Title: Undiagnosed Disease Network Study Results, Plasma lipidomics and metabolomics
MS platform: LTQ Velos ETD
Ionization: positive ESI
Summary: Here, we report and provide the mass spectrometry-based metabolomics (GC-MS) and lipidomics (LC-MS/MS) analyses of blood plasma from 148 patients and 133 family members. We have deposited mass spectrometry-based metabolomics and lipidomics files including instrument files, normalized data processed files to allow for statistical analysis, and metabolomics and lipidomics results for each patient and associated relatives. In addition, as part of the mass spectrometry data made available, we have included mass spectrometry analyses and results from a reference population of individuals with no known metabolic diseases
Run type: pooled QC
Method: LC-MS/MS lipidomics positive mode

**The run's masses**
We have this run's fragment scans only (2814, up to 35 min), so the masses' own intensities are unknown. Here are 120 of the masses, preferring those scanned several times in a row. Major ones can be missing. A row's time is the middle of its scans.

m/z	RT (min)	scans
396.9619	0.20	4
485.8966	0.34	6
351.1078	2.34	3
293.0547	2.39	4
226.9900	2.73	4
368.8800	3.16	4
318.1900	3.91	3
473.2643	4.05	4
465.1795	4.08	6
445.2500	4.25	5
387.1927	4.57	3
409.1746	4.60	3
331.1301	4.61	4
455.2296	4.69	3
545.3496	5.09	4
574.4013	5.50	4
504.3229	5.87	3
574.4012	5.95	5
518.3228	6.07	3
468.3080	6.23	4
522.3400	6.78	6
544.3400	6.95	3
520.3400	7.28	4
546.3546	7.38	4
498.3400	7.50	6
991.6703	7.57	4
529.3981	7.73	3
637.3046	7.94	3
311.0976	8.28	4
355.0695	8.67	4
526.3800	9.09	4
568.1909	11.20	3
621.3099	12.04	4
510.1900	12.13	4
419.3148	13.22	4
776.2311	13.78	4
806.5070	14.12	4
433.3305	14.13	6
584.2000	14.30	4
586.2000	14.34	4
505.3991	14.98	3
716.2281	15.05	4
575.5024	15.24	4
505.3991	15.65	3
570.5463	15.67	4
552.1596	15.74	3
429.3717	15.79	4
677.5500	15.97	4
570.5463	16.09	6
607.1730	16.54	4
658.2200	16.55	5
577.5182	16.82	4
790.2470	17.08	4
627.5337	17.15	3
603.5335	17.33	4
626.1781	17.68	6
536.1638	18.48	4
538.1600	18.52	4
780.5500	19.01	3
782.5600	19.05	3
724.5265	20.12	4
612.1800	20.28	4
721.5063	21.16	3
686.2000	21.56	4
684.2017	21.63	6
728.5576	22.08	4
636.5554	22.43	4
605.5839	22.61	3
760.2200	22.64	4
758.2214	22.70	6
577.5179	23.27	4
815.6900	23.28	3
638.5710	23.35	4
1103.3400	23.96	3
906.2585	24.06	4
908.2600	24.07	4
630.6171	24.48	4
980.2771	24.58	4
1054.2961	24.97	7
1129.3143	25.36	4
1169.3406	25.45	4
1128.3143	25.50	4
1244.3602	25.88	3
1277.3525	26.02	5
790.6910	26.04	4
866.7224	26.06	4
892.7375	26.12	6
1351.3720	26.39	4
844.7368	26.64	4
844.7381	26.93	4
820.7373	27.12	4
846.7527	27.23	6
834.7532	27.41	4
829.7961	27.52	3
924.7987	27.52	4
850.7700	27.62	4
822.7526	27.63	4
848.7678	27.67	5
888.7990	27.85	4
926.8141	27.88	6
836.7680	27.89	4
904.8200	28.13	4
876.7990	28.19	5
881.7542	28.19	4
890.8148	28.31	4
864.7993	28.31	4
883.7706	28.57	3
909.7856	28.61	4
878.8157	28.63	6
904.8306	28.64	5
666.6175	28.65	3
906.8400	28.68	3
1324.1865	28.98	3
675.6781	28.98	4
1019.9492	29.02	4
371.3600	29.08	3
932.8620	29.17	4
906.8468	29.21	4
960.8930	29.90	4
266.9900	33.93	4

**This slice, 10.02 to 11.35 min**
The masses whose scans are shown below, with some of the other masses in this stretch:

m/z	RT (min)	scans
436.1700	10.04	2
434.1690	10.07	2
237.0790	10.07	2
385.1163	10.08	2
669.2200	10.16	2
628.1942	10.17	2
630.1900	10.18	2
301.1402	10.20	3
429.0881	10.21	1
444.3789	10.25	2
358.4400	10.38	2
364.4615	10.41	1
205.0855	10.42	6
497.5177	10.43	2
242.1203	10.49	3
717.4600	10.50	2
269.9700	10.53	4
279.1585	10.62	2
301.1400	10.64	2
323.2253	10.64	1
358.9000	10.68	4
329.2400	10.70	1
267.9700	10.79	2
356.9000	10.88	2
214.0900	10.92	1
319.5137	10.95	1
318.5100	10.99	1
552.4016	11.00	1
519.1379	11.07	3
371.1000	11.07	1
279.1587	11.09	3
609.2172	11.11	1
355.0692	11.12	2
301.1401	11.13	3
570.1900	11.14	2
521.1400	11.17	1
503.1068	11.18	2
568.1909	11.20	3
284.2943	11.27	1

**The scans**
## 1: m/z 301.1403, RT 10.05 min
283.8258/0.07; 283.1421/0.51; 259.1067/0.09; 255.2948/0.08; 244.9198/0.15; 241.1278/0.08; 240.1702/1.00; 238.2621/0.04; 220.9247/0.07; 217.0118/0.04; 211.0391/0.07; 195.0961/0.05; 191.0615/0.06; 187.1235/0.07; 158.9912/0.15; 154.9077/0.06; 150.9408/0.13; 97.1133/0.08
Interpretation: Ion formula probably C16H22NaO4+. A better scan would help confirm this. Much of the strong signal is not assigned to this ion.

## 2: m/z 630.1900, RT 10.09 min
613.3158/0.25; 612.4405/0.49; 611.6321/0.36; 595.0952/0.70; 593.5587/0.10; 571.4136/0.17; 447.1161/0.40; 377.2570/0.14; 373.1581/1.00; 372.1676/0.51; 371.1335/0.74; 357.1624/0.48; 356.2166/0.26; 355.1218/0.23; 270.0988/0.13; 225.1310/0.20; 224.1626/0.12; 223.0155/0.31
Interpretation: Ion formula probably C29H37BrN5O6+. A better scan would help confirm this.
Annotated peaks: 224.1626 = C11H20N4O+•; 270.0988 = C13H12N5O2+; 355.1218 = C13H28BrN2O4+; 356.2166 = C17H30N3O5+; 372.1676 = C18H22N5O4+

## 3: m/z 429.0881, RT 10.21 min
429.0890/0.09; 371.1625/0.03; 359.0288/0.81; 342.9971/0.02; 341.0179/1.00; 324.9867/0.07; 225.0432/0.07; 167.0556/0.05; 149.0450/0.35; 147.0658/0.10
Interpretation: Likely siloxane background ion.

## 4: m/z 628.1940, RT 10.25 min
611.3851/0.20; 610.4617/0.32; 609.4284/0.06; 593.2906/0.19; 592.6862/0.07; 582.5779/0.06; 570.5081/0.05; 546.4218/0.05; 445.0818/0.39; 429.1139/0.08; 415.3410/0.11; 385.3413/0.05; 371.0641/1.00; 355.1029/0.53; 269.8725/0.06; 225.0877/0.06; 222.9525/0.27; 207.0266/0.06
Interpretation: Likely siloxane background ion. A better scan would help confirm this.

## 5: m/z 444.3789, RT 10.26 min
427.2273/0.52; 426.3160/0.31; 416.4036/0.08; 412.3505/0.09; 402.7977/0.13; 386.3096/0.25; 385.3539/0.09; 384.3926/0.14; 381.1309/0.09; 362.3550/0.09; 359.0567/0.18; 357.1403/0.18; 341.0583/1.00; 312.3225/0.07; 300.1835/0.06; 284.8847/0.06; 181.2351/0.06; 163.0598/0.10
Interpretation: Likely siloxane background ion. A better scan would help confirm this.

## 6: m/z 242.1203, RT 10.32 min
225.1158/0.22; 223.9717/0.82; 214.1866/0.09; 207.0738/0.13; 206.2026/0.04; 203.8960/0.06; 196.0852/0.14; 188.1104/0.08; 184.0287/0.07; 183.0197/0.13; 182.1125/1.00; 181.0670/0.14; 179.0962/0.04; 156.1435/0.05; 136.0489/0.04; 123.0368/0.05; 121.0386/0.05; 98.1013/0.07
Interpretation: Ion formula probably C12H20NO2S+. Much of the strong signal is not assigned to this ion.

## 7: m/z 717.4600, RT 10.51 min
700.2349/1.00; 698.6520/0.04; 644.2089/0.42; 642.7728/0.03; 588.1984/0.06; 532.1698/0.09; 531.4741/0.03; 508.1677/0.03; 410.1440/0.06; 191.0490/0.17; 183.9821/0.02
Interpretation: Ion formula probably C42H61N4O6+. A better scan would help confirm this. Much of the strong signal is not assigned to this ion.

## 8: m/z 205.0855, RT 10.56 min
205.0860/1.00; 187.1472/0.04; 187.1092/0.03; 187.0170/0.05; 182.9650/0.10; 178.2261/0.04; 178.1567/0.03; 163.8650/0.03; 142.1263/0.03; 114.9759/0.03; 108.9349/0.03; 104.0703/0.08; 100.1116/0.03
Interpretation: Ion formula probably C12H13O3+. A better scan would help confirm this.

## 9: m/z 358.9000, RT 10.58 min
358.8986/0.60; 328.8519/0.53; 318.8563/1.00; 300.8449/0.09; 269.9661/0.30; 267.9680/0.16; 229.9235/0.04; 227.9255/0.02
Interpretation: Likely inorganic or metal-containing ion.

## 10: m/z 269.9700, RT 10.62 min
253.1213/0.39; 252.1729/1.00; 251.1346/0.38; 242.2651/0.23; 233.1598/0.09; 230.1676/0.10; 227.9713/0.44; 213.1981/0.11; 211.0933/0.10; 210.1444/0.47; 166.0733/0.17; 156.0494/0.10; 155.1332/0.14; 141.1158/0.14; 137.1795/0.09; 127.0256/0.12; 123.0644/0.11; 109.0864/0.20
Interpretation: Likely inorganic or metal-containing ion. A better scan would help confirm this.

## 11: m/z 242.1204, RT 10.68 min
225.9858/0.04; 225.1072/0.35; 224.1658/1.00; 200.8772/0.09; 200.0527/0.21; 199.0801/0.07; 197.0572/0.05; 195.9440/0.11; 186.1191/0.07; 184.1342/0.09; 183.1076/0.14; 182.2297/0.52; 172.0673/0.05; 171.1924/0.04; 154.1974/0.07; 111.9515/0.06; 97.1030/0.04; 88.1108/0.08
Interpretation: Ion formula probably C12H20NO2S+. A better scan would help confirm this. Much of the strong signal is not assigned to this ion.

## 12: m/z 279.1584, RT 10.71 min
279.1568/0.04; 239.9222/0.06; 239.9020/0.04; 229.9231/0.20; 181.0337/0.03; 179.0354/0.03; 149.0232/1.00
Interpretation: Likely formula C16H22O4 ([M+H]+, ion C16H23O4+). Likely class: Benzene and substituted derivatives.
Annotated peaks: 149.0232 = C8H5O3+; 279.1568 = C16H23O4+ precursor

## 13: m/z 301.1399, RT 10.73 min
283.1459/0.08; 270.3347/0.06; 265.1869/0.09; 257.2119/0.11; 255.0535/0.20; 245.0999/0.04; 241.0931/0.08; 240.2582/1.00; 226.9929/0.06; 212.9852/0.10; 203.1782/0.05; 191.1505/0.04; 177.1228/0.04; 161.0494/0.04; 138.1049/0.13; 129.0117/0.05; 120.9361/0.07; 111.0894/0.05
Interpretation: Ion formula probably C16H22NaO4+. A better scan would help confirm this. Much of the strong signal is not assigned to this ion.

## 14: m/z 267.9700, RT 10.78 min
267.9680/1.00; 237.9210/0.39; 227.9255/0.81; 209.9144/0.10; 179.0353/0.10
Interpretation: Likely inorganic or metal-containing ion.

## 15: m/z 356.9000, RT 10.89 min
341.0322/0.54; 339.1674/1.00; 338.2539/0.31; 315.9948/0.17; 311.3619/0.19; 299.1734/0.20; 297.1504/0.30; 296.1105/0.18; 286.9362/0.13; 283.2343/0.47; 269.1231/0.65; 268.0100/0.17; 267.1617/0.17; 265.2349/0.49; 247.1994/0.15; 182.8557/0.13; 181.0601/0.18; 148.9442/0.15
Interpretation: Likely inorganic or metal-containing ion. A better scan would help confirm this.

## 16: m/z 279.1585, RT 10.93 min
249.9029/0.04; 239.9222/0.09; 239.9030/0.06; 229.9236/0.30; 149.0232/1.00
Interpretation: Likely formula C16H22O4 ([M+H]+, ion C16H23O4+). Likely class: Benzene and substituted derivatives.
Annotated peaks: 149.0232 = C8H5O3+

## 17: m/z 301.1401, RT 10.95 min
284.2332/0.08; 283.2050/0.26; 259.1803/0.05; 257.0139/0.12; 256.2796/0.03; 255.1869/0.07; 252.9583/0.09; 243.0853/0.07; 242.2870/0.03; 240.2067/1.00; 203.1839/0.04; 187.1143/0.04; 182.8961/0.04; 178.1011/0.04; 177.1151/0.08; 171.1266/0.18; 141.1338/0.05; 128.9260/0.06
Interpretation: Ion formula probably C16H22NaO4+. A better scan would help confirm this. Much of the strong signal is not assigned to this ion.

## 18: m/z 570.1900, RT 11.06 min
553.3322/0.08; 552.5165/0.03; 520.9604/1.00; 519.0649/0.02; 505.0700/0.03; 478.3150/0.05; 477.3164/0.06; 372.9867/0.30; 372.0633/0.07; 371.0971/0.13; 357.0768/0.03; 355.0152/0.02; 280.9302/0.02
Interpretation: Ion formula probably C28H32N3O8S+. Much of the strong signal is not assigned to this ion.

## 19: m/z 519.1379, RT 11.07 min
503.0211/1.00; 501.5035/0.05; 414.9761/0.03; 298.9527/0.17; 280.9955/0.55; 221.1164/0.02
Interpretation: Likely siloxane background ion. A better scan would help confirm this.

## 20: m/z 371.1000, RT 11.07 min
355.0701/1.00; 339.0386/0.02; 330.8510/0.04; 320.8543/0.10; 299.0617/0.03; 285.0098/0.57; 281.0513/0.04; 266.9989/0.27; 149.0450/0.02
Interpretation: Likely siloxane background ion. A better scan would help confirm this.

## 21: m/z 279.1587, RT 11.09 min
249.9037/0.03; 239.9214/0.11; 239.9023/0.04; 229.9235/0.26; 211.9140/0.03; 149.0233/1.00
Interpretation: Tentatively Dibutyl phthalate, CCCCOC(=O)c1ccccc1C(=O)OCCCC or a related isomer (C16H22O4, [M+H]+).
Structure candidates for C16H22O4 [M+H]+, most likely first: Dibutyl phthalate, CCCCOC(=O)c1ccccc1C(=O)OCCCC (35%); not listed (65%)
Annotated peaks: 149.0233 = C8H5O3+

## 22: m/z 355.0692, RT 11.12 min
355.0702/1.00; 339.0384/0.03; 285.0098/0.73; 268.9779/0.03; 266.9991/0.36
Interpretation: Likely siloxane background ion.

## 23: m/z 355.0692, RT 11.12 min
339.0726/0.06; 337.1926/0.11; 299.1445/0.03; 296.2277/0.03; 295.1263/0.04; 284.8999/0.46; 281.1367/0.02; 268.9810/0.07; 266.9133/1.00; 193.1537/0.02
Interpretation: Likely siloxane background ion. A better scan would help confirm this.

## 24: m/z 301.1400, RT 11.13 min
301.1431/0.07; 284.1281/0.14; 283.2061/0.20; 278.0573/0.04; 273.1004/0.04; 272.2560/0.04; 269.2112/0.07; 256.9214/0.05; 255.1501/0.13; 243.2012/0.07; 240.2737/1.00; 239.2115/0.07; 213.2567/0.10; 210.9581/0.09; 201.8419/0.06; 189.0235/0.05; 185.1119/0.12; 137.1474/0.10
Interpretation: Ion formula probably C16H22NaO4+. A better scan would help confirm this. Much of the strong signal is not assigned to this ion.

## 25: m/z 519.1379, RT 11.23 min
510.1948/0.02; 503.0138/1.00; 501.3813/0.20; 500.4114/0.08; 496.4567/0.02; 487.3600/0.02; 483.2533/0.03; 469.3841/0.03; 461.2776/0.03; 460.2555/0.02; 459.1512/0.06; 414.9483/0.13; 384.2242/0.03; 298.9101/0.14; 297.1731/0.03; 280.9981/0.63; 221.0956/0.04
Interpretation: Likely siloxane background ion. A better scan would help confirm this.

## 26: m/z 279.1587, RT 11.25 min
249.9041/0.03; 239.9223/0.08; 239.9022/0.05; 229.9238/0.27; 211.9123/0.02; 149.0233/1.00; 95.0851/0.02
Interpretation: Likely formula C16H22O4 ([M+H]+, ion C16H23O4+). Likely class: Benzene and substituted derivatives.
Annotated peaks: 149.0233 = C8H5O3+

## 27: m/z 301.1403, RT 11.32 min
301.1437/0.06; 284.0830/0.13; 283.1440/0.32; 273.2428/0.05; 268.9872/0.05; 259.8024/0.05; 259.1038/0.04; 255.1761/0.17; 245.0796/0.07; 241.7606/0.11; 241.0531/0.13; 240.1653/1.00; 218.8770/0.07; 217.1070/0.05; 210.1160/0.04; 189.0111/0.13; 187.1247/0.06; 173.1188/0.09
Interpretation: Ion formula probably C16H22NaO4+. A better scan would help confirm this. Much of the strong signal is not assigned to this ion.

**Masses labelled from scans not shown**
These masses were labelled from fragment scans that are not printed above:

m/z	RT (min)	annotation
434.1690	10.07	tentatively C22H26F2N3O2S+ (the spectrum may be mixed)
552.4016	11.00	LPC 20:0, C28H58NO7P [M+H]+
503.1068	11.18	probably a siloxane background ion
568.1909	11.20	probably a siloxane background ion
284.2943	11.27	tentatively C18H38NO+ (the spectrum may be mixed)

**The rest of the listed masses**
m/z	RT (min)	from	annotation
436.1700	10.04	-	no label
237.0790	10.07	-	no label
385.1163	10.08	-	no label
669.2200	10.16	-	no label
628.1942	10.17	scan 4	probably a siloxane background ion
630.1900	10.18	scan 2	tentatively C29H37BrN5O6+
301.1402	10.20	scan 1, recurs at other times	tentatively C16H22NaO4+ (the spectrum may be mixed) (perhaps background, or a peak's tail)
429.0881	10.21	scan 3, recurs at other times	probably a siloxane background ion (perhaps background, or a peak's tail)
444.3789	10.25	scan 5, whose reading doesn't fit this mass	no label
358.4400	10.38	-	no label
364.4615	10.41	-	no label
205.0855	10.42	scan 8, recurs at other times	tentatively C12H13O3+ (perhaps background, or a peak's tail)
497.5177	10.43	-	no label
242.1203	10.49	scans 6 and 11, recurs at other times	tentatively C12H20NO2S+ (the spectrum may be mixed) (perhaps background, or a peak's tail)
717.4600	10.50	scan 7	tentatively C42H61N4O6+ (the spectrum may be mixed)
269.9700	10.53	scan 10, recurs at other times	probably an inorganic or metal-containing ion (perhaps background, or a peak's tail)
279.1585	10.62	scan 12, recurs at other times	probably C16H22O4 [M+H]+ (perhaps background, or a peak's tail)
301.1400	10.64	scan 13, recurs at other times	tentatively C16H22NaO4+ (the spectrum may be mixed) (perhaps background, or a peak's tail)
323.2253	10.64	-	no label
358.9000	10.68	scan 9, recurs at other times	probably an inorganic or metal-containing ion (perhaps background, or a peak's tail)
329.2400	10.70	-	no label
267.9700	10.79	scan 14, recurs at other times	probably an inorganic or metal-containing ion (perhaps background, or a peak's tail)
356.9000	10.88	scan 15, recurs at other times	probably an inorganic or metal-containing ion (perhaps background, or a peak's tail)
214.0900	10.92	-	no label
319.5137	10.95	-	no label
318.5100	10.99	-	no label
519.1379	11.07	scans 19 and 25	probably a siloxane background ion
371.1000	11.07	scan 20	probably a siloxane background ion
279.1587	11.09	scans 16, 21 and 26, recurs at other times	tentatively Dibutyl phthalate or an isomer, C16H22O4 [M+H]+, usually a lab contaminant (perhaps background, or a peak's tail)
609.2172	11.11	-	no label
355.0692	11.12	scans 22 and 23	probably a siloxane background ion
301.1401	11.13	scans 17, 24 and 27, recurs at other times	tentatively C16H22NaO4+ (the spectrum may be mixed) (perhaps background, or a peak's tail)
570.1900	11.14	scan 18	tentatively C28H32N3O8S+ (the spectrum may be mixed)
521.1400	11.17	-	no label